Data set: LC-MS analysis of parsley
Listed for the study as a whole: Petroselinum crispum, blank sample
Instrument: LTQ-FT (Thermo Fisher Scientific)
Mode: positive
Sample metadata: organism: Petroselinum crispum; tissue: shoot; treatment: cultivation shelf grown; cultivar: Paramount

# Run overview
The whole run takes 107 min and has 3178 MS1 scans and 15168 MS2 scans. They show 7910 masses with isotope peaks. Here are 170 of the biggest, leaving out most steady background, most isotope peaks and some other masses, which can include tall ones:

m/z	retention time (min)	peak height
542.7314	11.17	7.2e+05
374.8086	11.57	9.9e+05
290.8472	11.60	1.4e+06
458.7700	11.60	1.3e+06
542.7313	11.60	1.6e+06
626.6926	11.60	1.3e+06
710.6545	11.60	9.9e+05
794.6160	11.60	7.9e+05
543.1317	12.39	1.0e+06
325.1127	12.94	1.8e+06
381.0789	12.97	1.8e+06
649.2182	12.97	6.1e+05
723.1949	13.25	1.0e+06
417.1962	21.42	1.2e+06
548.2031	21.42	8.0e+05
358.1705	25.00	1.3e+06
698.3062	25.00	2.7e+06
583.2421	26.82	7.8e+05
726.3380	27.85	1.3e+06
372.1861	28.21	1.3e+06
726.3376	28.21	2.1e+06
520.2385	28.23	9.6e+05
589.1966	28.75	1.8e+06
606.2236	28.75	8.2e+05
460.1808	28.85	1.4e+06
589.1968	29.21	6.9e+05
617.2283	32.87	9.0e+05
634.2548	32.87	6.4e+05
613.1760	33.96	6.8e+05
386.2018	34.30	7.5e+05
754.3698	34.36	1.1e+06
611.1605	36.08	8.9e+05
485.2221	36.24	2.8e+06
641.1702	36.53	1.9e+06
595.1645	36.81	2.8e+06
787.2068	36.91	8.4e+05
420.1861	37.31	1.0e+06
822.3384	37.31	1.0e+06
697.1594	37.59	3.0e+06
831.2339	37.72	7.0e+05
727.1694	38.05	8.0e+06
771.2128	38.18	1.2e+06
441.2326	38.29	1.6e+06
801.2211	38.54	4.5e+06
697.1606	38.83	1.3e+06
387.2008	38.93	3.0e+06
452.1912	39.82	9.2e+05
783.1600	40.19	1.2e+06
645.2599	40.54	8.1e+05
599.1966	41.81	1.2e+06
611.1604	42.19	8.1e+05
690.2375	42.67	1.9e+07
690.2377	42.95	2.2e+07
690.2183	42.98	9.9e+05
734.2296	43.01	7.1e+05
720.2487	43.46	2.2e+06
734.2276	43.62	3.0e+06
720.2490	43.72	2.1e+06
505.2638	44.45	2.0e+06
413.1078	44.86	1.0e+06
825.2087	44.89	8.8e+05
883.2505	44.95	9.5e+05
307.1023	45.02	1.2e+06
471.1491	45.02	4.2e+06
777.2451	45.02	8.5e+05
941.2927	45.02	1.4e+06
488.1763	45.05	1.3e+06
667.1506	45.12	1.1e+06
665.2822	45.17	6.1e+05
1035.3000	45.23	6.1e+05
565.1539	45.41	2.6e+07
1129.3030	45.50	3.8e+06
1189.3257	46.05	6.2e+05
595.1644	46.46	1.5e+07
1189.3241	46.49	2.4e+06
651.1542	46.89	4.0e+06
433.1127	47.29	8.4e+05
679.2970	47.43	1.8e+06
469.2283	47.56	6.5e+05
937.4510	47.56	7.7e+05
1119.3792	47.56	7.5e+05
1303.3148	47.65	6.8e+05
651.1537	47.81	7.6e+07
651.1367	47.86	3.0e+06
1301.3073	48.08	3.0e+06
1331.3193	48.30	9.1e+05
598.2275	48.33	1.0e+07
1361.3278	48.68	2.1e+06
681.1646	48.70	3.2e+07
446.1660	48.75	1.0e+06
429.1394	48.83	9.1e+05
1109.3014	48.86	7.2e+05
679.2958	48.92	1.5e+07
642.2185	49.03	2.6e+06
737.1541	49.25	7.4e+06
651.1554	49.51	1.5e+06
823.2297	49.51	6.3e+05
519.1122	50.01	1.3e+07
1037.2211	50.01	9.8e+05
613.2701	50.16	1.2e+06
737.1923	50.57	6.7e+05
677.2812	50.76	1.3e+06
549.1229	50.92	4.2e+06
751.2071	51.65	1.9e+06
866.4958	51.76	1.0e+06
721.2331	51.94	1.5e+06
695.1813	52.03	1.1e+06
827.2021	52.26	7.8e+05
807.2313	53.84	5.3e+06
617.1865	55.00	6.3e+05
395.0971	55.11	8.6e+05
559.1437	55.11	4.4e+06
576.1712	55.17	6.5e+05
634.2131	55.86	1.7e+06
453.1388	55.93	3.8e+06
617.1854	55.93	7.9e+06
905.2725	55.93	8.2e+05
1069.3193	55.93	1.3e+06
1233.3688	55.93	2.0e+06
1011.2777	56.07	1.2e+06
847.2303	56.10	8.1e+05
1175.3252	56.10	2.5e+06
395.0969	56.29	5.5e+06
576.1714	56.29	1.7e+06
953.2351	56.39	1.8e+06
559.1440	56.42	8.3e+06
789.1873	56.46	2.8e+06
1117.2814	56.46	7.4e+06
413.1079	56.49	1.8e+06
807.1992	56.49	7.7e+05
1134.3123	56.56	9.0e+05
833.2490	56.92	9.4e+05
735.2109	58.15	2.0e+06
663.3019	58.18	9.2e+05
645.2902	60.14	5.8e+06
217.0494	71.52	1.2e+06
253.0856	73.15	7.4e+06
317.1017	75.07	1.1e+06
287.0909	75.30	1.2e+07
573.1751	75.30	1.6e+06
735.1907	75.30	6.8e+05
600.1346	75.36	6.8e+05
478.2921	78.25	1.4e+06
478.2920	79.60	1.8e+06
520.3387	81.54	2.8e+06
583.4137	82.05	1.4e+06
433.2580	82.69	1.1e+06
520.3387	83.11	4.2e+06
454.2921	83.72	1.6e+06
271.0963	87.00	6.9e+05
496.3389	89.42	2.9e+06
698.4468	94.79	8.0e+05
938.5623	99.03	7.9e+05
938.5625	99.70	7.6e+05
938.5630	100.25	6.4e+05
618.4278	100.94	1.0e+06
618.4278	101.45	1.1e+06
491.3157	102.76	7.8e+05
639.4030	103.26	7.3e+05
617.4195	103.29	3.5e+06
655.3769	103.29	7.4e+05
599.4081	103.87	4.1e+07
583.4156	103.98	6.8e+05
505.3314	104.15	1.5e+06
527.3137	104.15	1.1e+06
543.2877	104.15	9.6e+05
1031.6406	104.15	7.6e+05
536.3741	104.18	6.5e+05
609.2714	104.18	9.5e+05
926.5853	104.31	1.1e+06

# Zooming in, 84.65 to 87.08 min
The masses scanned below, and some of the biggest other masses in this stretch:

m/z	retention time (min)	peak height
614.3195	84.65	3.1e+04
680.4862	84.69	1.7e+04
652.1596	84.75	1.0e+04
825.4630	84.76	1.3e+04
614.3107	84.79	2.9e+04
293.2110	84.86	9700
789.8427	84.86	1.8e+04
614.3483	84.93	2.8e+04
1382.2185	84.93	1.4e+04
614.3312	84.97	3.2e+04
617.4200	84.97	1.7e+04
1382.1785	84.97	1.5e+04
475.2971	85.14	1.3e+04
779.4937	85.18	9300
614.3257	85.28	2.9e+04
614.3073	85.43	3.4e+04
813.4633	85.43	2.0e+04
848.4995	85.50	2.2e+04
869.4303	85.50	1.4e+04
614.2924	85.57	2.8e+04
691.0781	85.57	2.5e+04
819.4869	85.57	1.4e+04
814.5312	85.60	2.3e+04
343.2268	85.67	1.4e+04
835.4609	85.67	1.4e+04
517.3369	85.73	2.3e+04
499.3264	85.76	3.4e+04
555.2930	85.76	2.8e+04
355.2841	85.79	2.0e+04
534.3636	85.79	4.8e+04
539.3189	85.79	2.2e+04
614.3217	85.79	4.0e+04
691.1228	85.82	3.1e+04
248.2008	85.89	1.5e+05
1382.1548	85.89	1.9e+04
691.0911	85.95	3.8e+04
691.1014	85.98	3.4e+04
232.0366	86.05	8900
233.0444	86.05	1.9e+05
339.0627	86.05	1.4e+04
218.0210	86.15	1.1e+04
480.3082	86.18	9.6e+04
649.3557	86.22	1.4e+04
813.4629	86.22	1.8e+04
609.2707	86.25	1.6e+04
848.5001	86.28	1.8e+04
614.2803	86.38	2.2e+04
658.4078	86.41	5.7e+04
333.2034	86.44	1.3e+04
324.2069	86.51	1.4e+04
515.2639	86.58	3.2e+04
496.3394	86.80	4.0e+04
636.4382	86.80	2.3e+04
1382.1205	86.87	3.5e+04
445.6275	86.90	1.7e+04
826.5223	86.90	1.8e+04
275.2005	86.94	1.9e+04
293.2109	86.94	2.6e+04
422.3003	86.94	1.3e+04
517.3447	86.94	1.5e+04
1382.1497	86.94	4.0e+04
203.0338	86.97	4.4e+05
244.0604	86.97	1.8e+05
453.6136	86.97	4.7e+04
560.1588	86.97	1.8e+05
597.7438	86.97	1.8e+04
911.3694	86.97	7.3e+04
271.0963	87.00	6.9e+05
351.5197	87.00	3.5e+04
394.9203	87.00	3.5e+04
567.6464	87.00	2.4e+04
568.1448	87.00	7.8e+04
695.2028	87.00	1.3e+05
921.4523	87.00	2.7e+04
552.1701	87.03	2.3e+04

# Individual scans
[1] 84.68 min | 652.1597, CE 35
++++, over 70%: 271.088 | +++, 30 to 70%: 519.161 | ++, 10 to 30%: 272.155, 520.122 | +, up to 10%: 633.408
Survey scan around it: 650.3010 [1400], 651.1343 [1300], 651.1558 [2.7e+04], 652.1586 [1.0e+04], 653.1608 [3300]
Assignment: Ion formula probably C29H31O17+. The selected precursor is its M+1 isotope peak.

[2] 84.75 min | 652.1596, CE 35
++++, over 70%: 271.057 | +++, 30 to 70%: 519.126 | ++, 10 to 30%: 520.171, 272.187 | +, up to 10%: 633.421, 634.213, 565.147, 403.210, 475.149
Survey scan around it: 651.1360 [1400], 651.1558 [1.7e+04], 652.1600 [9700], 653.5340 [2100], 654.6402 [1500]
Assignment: Ion formula probably C29H31O17+. The selected precursor is its M+1 isotope peak.

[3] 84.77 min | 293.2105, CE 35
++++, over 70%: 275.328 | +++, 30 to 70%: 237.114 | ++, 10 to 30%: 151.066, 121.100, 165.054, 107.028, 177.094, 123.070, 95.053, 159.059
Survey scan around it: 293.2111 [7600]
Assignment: No confident formula. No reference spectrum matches.

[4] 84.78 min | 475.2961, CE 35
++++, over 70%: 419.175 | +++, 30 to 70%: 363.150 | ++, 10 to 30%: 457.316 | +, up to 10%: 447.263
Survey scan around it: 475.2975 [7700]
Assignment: Ion formula probably C28H44O4P+. This scan alone may not settle the call. Some main peaks are unassigned, so the spectrum may be mixed.

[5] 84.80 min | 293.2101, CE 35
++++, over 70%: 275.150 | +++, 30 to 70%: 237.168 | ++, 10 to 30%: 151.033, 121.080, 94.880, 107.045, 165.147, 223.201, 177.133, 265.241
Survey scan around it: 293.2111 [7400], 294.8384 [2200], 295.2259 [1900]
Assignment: No confident formula. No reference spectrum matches.

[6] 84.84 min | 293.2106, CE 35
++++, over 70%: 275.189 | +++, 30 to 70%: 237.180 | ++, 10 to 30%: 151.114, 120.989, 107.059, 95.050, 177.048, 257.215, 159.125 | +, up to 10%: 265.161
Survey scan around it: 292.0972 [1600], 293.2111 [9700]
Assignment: Ion formula probably C18H29O3+. This spectrum alone may not be enough to confirm it. Some main peaks are unassigned, so the spectrum may be mixed.

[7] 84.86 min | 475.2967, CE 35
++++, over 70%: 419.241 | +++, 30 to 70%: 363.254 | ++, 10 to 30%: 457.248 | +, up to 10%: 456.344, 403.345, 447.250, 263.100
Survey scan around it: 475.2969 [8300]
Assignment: Ion C28H44O4P+, likely [M+H]+ of C28H43O4P; structure open. Some main peaks are unassigned, so the spectrum may be mixed.

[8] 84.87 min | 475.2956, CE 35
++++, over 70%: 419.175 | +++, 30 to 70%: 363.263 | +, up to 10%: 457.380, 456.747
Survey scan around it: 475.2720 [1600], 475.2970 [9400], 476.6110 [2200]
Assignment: Ion formula probably C28H44O4P+. This scan alone may not settle the call. Some main peaks are unassigned, so the spectrum may be mixed.

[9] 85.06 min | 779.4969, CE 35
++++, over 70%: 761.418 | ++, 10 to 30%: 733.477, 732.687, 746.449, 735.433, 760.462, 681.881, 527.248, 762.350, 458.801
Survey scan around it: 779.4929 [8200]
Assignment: Ion formula probably C42H77KO8P+. Another ion of the same compound would help confirm this. Some main peaks are unassigned, so the spectrum may be mixed.

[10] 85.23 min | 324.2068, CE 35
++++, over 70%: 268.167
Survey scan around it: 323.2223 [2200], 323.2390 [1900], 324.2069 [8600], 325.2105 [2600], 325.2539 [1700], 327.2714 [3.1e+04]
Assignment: Composition C20H26N3O+; not identified further. This scan alone may not settle the call.

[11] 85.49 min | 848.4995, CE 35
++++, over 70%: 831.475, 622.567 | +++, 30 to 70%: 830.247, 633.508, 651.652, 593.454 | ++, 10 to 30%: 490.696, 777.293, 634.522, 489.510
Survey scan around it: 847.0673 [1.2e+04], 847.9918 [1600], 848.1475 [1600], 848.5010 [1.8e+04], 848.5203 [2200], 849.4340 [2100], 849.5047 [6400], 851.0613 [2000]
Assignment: Losses from the precursor: NH3 to 831.475. No confident formula. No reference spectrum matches.

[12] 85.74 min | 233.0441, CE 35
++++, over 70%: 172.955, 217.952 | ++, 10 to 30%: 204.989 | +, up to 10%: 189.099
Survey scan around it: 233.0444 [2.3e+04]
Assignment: Likely inorganic or metal-containing ion. (p = 0.65)

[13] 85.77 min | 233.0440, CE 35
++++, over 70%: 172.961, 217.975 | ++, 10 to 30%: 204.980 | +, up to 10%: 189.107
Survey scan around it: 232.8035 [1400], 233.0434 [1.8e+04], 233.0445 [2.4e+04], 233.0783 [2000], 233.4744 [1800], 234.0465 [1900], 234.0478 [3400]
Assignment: Likely inorganic or metal-containing ion. This scan alone may not settle the call. (p = 0.78)

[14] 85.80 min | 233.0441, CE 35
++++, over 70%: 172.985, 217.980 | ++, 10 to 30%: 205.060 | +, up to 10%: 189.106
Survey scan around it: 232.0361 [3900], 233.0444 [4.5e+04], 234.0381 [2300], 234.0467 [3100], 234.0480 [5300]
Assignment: Likely inorganic or metal-containing ion. (p = 0.65)

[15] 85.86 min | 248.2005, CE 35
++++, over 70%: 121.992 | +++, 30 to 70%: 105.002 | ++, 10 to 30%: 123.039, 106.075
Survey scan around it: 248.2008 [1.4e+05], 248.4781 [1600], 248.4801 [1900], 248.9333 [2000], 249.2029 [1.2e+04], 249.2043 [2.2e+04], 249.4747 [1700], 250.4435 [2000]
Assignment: Ion formula probably C16H26NO+. This scan alone may not settle the call. Some main peaks are unassigned, so the spectrum may be mixed.

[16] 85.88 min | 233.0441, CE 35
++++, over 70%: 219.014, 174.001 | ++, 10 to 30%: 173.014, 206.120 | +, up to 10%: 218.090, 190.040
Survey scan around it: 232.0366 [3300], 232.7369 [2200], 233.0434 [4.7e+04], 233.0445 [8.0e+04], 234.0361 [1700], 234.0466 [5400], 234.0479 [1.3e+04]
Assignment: Likely inorganic or metal-containing ion. This scan alone may not settle the call. (p = 0.78)

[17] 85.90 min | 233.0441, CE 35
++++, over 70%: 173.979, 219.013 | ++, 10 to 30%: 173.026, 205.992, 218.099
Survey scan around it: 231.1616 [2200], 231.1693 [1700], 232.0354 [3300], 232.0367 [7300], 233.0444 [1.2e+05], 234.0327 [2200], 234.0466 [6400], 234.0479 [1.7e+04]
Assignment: Likely inorganic or metal-containing ion. This scan alone may not settle the call. (p = 0.78)

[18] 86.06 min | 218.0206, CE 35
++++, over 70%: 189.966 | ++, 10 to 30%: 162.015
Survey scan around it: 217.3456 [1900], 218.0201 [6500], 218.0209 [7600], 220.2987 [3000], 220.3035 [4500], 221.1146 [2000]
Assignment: Likely inorganic or metal-containing ion. (p = 0.65) The spectrum may be mixed.

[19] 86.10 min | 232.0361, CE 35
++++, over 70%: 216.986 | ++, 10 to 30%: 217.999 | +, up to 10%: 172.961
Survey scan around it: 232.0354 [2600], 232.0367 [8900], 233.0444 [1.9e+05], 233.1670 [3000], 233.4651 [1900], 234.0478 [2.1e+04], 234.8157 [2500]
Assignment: Likely inorganic or metal-containing ion. (p = 0.65)

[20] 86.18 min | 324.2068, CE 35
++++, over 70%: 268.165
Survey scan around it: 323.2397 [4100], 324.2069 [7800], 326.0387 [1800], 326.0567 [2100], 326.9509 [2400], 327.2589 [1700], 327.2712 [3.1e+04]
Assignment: Ion formula probably C20H26N3O+. This scan alone may not settle the call. Some main peaks are unassigned, so the spectrum may be mixed.

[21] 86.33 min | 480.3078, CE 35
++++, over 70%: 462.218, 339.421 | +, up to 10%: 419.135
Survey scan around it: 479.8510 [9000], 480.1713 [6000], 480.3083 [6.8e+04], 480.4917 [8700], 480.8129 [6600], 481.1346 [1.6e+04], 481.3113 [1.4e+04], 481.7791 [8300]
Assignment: Composition C23H47NO7P+; not identified further. This scan alone may not settle the call. Some main peaks are unassigned, so the spectrum may be mixed.

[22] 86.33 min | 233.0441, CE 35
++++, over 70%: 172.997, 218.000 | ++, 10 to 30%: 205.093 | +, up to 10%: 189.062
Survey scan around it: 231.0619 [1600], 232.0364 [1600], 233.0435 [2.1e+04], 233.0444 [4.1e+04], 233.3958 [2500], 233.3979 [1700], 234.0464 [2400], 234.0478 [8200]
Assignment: Likely inorganic or metal-containing ion. This scan alone may not settle the call. (p = 0.78)

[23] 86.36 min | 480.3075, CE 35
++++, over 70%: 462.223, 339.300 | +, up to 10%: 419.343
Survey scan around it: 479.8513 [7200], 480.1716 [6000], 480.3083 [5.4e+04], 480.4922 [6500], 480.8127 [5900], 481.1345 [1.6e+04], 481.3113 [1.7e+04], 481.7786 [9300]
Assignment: Composition C23H47NO7P+; not identified further. This scan alone may not settle the call. Some main peaks are unassigned, so the spectrum may be mixed.

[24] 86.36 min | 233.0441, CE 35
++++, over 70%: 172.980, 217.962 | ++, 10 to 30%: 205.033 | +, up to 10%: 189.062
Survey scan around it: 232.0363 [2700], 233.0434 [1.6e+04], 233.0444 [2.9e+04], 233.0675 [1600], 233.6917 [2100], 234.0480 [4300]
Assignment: Likely inorganic or metal-containing ion. This scan alone may not settle the call. (p = 0.78)

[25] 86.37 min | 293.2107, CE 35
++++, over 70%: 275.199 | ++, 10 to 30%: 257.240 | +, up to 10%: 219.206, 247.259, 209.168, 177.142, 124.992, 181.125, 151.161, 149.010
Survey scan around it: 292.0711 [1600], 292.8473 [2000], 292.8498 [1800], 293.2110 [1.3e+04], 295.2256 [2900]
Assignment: Ion formula probably C18H29O3+. This scan alone may not settle the call.

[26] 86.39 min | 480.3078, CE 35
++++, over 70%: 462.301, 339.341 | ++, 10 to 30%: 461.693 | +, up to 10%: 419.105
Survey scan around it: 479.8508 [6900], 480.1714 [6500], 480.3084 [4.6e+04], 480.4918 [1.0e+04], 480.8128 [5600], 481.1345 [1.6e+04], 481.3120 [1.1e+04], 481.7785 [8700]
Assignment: Composition C23H47NO7P+; not identified further. This scan alone may not settle the call.

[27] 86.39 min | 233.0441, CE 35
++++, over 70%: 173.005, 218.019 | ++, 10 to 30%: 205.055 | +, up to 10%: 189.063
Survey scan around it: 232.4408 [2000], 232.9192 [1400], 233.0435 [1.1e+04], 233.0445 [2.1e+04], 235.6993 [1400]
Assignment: Likely inorganic or metal-containing ion. This scan alone may not settle the call. (p = 0.78)

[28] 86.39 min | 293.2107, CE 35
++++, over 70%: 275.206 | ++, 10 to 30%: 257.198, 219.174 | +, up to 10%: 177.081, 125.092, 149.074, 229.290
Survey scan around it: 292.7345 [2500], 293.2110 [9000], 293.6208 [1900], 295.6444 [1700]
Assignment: Ion C18H29O3+, likely [M+H]+ of C18H28O3; structure open. Some main peaks are unassigned, so the spectrum may be mixed.

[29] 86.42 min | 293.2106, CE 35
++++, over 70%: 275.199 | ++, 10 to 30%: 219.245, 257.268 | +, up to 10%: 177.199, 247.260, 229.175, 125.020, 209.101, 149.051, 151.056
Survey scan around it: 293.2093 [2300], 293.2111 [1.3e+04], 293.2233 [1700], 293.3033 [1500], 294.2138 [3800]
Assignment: Ion formula probably C18H29O3+. This scan alone may not settle the call.

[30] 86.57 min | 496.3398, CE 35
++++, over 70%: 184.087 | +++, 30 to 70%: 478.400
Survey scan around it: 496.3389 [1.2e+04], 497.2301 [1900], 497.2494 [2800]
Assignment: Ion formula probably C24H51NO7P+. This scan alone may not settle the call.

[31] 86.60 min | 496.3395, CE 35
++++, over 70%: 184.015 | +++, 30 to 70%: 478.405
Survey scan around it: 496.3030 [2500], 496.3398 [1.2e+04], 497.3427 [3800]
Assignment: Ion formula probably C24H51NO7P+. This scan alone may not settle the call.

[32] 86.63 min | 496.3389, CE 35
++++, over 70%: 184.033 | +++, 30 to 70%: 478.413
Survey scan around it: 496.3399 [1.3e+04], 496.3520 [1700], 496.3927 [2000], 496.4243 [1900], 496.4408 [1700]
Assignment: Ion formula probably C24H51NO7P+. This scan alone may not settle the call. Some main peaks are unassigned, so the spectrum may be mixed.

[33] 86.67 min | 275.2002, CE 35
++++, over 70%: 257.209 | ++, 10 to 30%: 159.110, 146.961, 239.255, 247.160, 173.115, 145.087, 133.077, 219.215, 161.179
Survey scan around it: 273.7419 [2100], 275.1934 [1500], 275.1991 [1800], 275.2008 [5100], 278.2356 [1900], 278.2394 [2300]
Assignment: No confident formula. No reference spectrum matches.

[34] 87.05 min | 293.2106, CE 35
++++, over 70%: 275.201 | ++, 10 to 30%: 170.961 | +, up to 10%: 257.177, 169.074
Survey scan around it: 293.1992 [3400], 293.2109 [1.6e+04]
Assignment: Ion formula probably C18H29O3+. (p = 0.57).
Assigned peaks:
  275.201 = C18H27O2+ (loss of H2O)

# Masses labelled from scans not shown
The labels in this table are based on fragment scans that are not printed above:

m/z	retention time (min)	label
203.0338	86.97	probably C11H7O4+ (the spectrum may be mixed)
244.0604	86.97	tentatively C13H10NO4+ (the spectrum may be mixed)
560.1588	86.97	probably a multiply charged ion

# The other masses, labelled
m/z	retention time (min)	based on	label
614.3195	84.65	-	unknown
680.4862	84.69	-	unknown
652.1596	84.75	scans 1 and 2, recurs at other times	perhaps an isotope peak of C29H31O17+ (perhaps background, or a peak's tail)
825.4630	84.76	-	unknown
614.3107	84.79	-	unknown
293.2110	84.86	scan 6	tentatively C18H29O3+ (the spectrum may be mixed)
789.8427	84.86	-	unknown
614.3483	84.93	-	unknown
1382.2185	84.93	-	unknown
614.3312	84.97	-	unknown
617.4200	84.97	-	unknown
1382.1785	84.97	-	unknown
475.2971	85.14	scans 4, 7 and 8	probably C28H43O4P [M+H]+ (the spectrum may be mixed)
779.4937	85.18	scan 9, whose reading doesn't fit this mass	unknown
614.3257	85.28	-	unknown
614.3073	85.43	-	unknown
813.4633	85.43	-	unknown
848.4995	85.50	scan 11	unknown
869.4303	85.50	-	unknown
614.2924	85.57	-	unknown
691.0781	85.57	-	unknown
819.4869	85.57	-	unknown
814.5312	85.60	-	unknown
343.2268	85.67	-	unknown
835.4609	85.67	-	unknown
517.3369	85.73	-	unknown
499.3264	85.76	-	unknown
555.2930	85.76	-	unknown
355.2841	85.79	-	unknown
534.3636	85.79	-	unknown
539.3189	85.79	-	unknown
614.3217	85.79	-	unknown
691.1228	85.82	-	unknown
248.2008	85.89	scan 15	tentatively C16H26NO+ (the spectrum may be mixed)
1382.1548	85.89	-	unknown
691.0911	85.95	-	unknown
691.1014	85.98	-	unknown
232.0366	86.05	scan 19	probably an inorganic or metal-containing ion
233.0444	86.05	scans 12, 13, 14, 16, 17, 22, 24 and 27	probably an inorganic or metal-containing ion
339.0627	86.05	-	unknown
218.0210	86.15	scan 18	probably an inorganic or metal-containing ion
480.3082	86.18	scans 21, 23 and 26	probably C23H47NO7P+ (the spectrum may be mixed)
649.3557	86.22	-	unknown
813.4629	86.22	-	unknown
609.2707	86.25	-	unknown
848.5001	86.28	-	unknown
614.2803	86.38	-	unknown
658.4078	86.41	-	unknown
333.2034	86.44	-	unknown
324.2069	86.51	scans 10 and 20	probably C20H26N3O+
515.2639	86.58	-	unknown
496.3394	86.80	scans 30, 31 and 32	tentatively C24H51NO7P+
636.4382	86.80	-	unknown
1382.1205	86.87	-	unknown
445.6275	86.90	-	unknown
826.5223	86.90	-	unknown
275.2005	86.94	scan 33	unknown
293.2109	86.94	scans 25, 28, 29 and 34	probably C18H28O3 [M+H]+ (the spectrum may be mixed)
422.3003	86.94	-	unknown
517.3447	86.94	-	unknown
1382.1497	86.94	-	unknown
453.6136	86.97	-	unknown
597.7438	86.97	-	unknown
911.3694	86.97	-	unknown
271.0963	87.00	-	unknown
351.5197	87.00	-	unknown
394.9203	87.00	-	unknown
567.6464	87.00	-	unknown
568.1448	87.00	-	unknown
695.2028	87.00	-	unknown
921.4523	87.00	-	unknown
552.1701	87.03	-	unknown